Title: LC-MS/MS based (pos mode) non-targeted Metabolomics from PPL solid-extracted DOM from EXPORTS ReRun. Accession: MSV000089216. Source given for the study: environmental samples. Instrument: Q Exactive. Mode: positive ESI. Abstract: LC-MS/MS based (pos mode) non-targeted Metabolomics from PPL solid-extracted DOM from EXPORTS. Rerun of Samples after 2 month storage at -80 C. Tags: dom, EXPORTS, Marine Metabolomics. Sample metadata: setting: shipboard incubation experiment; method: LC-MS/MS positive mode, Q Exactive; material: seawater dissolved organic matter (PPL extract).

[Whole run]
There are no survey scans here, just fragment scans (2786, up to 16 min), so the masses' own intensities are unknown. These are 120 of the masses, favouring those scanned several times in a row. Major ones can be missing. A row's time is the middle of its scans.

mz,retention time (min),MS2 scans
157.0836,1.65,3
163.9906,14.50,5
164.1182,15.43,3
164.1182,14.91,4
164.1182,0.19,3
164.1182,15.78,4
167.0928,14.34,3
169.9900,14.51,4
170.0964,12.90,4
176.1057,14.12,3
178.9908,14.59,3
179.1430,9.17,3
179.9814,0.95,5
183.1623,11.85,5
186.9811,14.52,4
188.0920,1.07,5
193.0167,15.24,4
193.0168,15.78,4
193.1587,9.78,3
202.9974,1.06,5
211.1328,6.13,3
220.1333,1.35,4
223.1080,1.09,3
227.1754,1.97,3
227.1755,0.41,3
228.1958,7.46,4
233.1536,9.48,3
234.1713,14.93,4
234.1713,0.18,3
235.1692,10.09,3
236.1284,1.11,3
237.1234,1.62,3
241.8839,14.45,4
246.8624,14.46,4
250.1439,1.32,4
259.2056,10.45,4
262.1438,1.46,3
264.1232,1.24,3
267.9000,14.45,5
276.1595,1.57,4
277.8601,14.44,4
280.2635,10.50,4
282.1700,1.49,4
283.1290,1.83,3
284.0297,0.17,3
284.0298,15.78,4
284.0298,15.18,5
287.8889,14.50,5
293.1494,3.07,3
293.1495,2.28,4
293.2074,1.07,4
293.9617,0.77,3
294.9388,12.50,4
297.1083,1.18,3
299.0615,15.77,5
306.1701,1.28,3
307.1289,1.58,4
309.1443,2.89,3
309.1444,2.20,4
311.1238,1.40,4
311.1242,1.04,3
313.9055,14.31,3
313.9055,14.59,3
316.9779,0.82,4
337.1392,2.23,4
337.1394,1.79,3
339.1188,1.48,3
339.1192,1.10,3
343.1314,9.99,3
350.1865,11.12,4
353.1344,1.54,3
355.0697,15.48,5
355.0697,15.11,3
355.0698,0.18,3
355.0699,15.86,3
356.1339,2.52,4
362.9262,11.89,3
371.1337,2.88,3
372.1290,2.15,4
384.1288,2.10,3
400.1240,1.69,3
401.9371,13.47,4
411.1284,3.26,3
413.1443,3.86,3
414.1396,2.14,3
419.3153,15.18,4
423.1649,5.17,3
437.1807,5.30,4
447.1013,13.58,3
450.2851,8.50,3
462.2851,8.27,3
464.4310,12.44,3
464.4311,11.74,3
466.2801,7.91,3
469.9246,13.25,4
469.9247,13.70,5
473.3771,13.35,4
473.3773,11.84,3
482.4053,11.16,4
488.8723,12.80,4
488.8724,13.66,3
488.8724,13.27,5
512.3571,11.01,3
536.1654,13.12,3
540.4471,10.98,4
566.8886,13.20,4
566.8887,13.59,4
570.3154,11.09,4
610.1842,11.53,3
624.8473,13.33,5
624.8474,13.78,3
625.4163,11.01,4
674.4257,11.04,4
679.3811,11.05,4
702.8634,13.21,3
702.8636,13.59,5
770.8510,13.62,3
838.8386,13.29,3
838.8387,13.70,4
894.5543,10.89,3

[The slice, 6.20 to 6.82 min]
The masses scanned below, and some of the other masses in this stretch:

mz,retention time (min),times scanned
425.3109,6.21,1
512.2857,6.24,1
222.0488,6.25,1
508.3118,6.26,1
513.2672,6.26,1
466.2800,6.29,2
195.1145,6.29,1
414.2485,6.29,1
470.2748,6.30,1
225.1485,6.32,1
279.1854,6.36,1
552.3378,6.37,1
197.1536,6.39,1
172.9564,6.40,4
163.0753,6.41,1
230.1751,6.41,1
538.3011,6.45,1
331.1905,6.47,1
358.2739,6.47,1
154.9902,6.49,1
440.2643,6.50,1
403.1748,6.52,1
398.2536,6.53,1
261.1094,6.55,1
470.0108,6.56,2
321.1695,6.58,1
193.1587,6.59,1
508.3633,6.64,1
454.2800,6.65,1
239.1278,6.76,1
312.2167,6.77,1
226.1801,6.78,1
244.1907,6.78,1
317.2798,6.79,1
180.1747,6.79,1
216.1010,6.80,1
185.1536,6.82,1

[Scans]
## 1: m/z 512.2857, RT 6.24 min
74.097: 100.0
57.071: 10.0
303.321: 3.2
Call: The ion is C26H42NO9+. This ion alone may not settle the call. Estimated probability 0.90.
Peak assignments:
- 57.071 C4H9+
- 74.097 C4H12N+

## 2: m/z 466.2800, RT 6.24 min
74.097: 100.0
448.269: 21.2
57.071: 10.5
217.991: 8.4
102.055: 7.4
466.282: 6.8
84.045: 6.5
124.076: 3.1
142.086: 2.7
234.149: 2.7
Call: Ion formula probably C25H40NO7+. Estimated probability 0.67.
Peak assignments:
- 57.071 C4H9+
- 74.097 C4H12N+
- 84.045 C4H6NO+
- 102.055 C4H8NO2+
- 448.269 C25H38NO6+ (H2O lost)
- 466.282 precursor

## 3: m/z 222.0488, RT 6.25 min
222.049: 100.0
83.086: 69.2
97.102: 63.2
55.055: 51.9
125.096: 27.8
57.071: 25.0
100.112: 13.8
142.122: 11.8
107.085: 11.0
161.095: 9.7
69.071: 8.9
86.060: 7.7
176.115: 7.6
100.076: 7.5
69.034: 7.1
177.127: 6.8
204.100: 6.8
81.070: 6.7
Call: Ion formula probably C8H17BrNO+. Estimated probability 0.65.
Chance of each structure for C8H16BrNO [M+H]+:
- CCCCCC(Br)CC(N)=O (in silico): 0.06
- 8-bromooctanamide, NC(=O)CCCCCCCBr: 0.04
- not listed: 0.90
Peak assignments:
- 55.055 C4H7+
- 57.071 C4H9+
- 69.034 C4H5O+
- 69.071 C5H9+
- 81.070 C6H9+
- 83.086 C6H11+
- 86.060 C4H8NO+
- 97.102 C7H13+
- 100.076 C5H10NO+
- 100.112 C6H14N+
- 107.085 C8H11+
- 142.122 C8H16NO+ (HBr lost)
- 222.049 precursor

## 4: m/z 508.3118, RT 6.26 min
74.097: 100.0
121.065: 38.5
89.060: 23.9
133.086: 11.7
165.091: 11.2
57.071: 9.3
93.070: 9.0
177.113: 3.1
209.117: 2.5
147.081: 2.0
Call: The ion is C24H46NO10+. Estimated probability 0.94. Class: Phenol ethers.
Peak assignments:
- 57.071 C4H9+
- 89.060 C4H9O2+
- 93.070 C7H9+
- 121.065 C8H9O+
- 133.086 C6H13O3+
- 165.091 C10H13O2+

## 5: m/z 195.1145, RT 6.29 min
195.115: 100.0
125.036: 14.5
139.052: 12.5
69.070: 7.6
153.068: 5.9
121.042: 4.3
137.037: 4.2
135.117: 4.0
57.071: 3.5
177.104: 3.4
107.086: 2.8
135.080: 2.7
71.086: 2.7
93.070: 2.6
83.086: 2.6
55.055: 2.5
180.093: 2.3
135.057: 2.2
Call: Tentatively Octylphosphonic acid, CCCCCCCCP(=O)(O)O or a related isomer (C8H19O3P, [M+H]+). Estimated probability 0.51. Class: Organic phosphonic acids and derivatives.
Chance of each structure for C8H19O3P [M+H]+:
- Octylphosphonic acid, CCCCCCCCP(=O)(O)O: 0.28
- not listed: 0.72
Peak assignments:
- 55.055 C4H7+
- 57.071 C4H9+
- 69.070 C5H9+
- 71.086 C5H11+
- 83.086 C6H11+
- 93.070 C7H9+
- 107.086 C8H11+
- 125.036 C3H10O3P+ (C5H10 lost)
- 137.037 C4H10O3P+ (C4H10 lost)
- 139.052 C4H12O3P+ (C4H8 lost)
- 153.068 C5H14O3P+ (C3H6 lost)
- 195.115 precursor

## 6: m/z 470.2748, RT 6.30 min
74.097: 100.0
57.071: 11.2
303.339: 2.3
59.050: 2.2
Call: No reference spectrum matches. Ranked ion formulas (unconfirmed): C24H40NO8+ 0.35. Small ions: 74.097 C4H12N+.

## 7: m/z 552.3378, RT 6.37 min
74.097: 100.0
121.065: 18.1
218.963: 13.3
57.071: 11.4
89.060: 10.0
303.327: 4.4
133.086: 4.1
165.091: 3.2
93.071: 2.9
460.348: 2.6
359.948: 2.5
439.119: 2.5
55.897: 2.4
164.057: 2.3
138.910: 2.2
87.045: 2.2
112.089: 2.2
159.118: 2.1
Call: The ion is C26H50NO11+. Estimated probability 0.96. Class: Phenol ethers.
Peak assignments:
- 57.071 C4H9+
- 89.060 C4H9O2+
- 121.065 C8H9O+
- 133.086 C6H13O3+

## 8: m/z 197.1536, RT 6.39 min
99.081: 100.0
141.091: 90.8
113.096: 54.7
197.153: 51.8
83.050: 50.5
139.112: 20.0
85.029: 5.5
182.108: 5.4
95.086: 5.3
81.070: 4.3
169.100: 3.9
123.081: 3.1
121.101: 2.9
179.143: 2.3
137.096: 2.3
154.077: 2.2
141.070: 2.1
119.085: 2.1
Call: The ion is C12H21O2+. Estimated probability 0.99.
Peak assignments:
- 81.070 C6H9+
- 83.050 C5H7O+
- 85.029 C4H5O2+
- 95.086 C7H11+
- 99.081 C6H11O+ (C6H10O lost)
- 113.096 C7H13O+ (C5H8O lost)
- 139.112 C9H15O+ (C3H6O lost)
- 141.091 C8H13O2+ (C4H8 lost)
- 197.153 precursor

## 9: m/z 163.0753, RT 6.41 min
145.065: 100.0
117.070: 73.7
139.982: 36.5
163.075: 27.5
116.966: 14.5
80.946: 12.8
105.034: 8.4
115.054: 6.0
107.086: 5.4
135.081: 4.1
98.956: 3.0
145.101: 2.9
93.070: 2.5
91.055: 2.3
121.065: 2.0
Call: Likely formula C10H10O2 ([M+H]+, ion C10H11O2+). Estimated probability 0.79.
Chance of each structure for C10H10O2 [M+H]+:
- Benzoylacetone, CC(=O)CC(=O)c1ccccc1: 0.06
- 4-oxo-4-phenylbutanal, O=CCCC(=O)c1ccccc1: 0.03
- Allyl benzoate, C=CCOC(=O)c1ccccc1: 0.03
- not listed: 0.88
Peak assignments:
- 105.034 C7H5O+ (C3H6O lost)
- 107.086 C8H11+ (C2O2 lost)
- 115.054 C9H7+ (CH4O2 lost)
- 117.070 C9H9+ (CH2O2 lost)
- 135.081 C9H11O+ (CO lost)
- 145.065 C10H9O+ (H2O lost)
- 163.075 precursor

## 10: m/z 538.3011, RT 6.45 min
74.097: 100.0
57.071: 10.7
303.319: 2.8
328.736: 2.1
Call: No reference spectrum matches. Ranked ion formulas (unconfirmed): C28H44NO9+ 0.35. Small ions: 74.097 C4H12N+.

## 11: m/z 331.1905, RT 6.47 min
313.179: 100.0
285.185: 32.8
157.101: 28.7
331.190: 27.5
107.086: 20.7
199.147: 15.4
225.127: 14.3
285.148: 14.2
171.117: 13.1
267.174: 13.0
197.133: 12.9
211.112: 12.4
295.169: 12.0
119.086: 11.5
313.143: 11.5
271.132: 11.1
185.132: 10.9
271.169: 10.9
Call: The ion is C20H27O4+. Estimated probability 1.00.
Peak assignments:
- 107.086 C8H11+
- 119.086 C9H11+
- 157.101 C12H13+
- 171.117 C13H15+
- 185.132 C14H17+
- 197.133 C15H17+
- 211.112 C15H15O+
- 267.174 C19H23O+ (CH2O2 + H2O lost)
- 271.169 C18H23O2+ (C2H4O2 lost)
- 285.148 C18H21O3+ (C2H6O lost)
- 285.185 C19H25O2+ (CH2O2 lost)
- 295.169 C20H23O2+ (2 H2O lost)
- 331.190 precursor

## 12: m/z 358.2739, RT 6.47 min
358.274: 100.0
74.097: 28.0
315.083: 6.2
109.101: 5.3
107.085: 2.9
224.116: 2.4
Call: Ion formula probably C23H36NO2+. Estimated probability 0.59.
Chance of each structure for C23H35NO2 [M+H]+:
- CCN(CC)C(=O)C1CCC2C3CCC4=CC(=O)CCC4C3CCC12C (in silico): 0.09
- CC(C)(C)NC(=O)C1CCC2C3CCC4=CC(=O)CCC4C3CCC12C: 0.04
- not listed: 0.87
Peak assignments:
- 74.097 C4H12N+
- 107.085 C8H11+
- 109.101 C8H13+
- 358.274 precursor

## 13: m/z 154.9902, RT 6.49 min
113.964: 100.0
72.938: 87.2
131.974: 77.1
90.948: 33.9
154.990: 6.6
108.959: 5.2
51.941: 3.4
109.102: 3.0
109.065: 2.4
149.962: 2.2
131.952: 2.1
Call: Likely inorganic or metal-containing ion. Estimated probability 0.80.

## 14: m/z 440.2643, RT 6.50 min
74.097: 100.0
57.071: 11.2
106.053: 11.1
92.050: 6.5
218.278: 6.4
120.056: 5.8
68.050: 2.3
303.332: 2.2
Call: Ion formula probably C23H38NO7+. This ion alone may not settle the call. Estimated probability 0.82.
Peak assignments:
- 57.071 C4H9+
- 74.097 C4H12N+
- 92.050 C6H6N+

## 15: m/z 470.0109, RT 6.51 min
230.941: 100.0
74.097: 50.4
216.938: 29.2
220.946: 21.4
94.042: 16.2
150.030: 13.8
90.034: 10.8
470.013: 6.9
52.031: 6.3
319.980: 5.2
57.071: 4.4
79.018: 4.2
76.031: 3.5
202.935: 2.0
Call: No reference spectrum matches. Formula: undetermined. Small ions: 90.034 C6H4N+, 74.097 C4H12N+.

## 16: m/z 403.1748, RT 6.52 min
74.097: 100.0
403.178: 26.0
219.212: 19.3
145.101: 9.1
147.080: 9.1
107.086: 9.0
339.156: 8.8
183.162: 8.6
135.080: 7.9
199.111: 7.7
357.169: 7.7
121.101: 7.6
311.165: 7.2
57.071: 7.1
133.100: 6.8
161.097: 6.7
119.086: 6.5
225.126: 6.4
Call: Ion formula probably C22H27O7+. Some main peaks are unassigned, so the spectrum may be mixed.

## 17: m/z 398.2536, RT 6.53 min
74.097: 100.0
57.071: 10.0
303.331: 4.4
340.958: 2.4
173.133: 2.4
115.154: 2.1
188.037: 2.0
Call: Ion formula probably C21H36NO6+. This scan alone may not settle the call. Estimated probability 0.81.
Peak assignments:
- 57.071 C4H9+
- 74.097 C4H12N+

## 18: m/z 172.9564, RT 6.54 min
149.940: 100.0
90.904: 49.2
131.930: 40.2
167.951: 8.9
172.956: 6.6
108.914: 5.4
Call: Likely inorganic or metal-containing ion. Estimated probability 0.80.

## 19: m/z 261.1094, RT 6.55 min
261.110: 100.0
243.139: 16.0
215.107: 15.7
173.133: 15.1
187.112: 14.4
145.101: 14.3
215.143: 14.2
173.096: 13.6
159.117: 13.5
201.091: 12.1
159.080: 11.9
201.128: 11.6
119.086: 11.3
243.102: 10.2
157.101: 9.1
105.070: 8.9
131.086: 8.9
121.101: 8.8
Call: Likely formula C13H18O4 ([M+Na]+, ion C13H18NaO4+). Estimated probability 0.87.
Peak assignments:
- 105.070 C8H9+
- 119.086 C9H11+
- 121.101 C9H13+
- 131.086 C10H11+
- 145.101 C11H13+
- 157.101 C12H13+
- 159.080 C11H11O+
- 159.117 C12H15+
- 173.096 C12H13O+
- 187.112 C13H15O+
- 201.091 C13H13O2+
- 261.110 precursor

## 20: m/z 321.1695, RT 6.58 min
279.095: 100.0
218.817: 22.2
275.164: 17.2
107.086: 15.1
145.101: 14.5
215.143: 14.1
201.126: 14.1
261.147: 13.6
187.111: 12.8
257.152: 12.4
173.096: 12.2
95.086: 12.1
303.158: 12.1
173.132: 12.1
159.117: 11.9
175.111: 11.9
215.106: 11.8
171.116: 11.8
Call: The ion is C18H25O5+. This scan alone may not settle the call.

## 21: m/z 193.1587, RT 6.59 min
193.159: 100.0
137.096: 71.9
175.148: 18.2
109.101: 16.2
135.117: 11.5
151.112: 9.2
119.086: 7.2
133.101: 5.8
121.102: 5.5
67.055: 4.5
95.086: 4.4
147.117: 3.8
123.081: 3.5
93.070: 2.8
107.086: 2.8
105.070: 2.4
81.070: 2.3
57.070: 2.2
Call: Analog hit: Cashmeran | CC1C(C)(C)C2=C(C(=O)CCC2)C1(C)C | [M+H]+ | delta -14.0157 | -CH2. (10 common, 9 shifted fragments) That gives C13H20O ([M+H]+). Reads as one CH2 fewer (demethylated form or lower homolog). Treat the relationship as a lead only.
Peak assignments:
- 67.055 C5H7+
- 81.070 C6H9+
- 93.070 C7H9+
- 95.086 C7H11+ (C6H10O lost)
- 105.070 C8H9+ (C5H12O lost)
- 107.086 C8H11+ (C5H10O lost)
- 109.101 C8H13+ (C5H8O lost)
- 119.086 C9H11+ (C4H10O lost)
- 121.102 C9H13+ (C4H8O lost)
- 123.081 C8H11O+ (C5H10 lost)
- 133.101 C10H13+ (C3H8O lost)
- 135.117 C10H15+ (C3H6O lost)
- 137.096 C9H13O+ (C4H8 lost)
- 147.117 C11H15+ (C2H6O lost)
- 151.112 C10H15O+ (C3H6 lost)
- 175.148 C13H19+ (H2O lost)
- 193.159 precursor

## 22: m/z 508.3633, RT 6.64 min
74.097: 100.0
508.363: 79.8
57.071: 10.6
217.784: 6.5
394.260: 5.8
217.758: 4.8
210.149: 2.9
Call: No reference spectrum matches. Ranked ion formulas (unconfirmed): C29H50NO6+ 0.92. The first would be C29H49NO6 as [M+H]+. Assuming C29H50NO6+: fragment formulas: 394.260 C22H36NO5+, 74.097 C4H12N+, 57.071 C4H9+.

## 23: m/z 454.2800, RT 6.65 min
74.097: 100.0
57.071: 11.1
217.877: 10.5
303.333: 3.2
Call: Ion formula probably C24H40NO7+. This scan alone may not settle the call. Estimated probability 0.69.
Peak assignments:
- 57.071 C4H9+
- 74.097 C4H12N+

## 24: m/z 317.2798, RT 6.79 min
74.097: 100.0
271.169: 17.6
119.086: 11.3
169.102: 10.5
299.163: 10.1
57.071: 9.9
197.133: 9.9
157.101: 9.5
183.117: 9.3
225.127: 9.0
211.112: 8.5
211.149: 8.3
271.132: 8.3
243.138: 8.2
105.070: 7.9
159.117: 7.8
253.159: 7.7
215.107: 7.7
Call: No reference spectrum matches. Ranked ion formulas (unconfirmed): C17H37N2O3+ 0.38. Small ions: 105.070 C8H9+, 74.097 C4H12N+.

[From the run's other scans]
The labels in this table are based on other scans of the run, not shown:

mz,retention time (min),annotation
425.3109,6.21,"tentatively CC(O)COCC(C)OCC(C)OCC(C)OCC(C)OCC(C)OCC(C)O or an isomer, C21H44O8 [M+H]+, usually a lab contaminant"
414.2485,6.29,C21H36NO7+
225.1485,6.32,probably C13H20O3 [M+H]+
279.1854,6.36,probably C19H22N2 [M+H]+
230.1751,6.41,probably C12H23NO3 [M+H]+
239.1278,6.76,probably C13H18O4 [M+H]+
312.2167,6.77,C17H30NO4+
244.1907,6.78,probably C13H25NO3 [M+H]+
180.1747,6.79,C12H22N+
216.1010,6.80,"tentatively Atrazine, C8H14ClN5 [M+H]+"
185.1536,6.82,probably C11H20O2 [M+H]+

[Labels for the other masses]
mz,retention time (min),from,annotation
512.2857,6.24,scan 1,probably C26H42NO9+
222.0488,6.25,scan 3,tentatively C8H17BrNO+
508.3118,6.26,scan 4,"C24H46NO10+, in a PEG-type series, so probably a contaminant"
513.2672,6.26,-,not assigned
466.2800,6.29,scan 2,tentatively C25H40NO7+
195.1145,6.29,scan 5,"tentatively Octylphosphonic acid or an isomer, C8H19O3P [M+H]+, usually a lab contaminant"
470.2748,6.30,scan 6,not assigned
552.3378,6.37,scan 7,"C26H50NO11+, in a PEG-type series, so probably a contaminant"
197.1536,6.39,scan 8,C12H21O2+
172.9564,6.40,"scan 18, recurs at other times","probably an inorganic or metal-containing ion (perhaps background, or a peak's tail)"
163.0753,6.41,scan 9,probably C10H10O2 [M+H]+
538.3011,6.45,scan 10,not assigned
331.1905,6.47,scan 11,C20H27O4+
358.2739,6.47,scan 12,tentatively C23H36NO2+
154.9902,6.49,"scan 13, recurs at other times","probably an inorganic or metal-containing ion (perhaps background, or a peak's tail)"
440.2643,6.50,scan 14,tentatively C23H38NO7+
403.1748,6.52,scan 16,tentatively C22H27O7+ (the spectrum may be mixed)
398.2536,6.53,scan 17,tentatively C21H36NO6+
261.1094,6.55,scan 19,probably C13H18O4 [M+Na]+
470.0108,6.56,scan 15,not assigned
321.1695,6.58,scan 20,probably C18H25O5+
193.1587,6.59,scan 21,probably C13H20O [M+H]+
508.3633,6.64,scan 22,not assigned
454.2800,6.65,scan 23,tentatively C24H40NO7+
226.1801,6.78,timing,probably [M+H-H2O]+ of the molecule that gives 244.1907 (C13H25NO3)
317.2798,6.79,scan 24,not assigned

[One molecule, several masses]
- At 6.78 min, 2 masses probably come from one molecule, C13H25NO3: 244.1907 [M+H]+ and 226.1801 [M+H-H2O]+.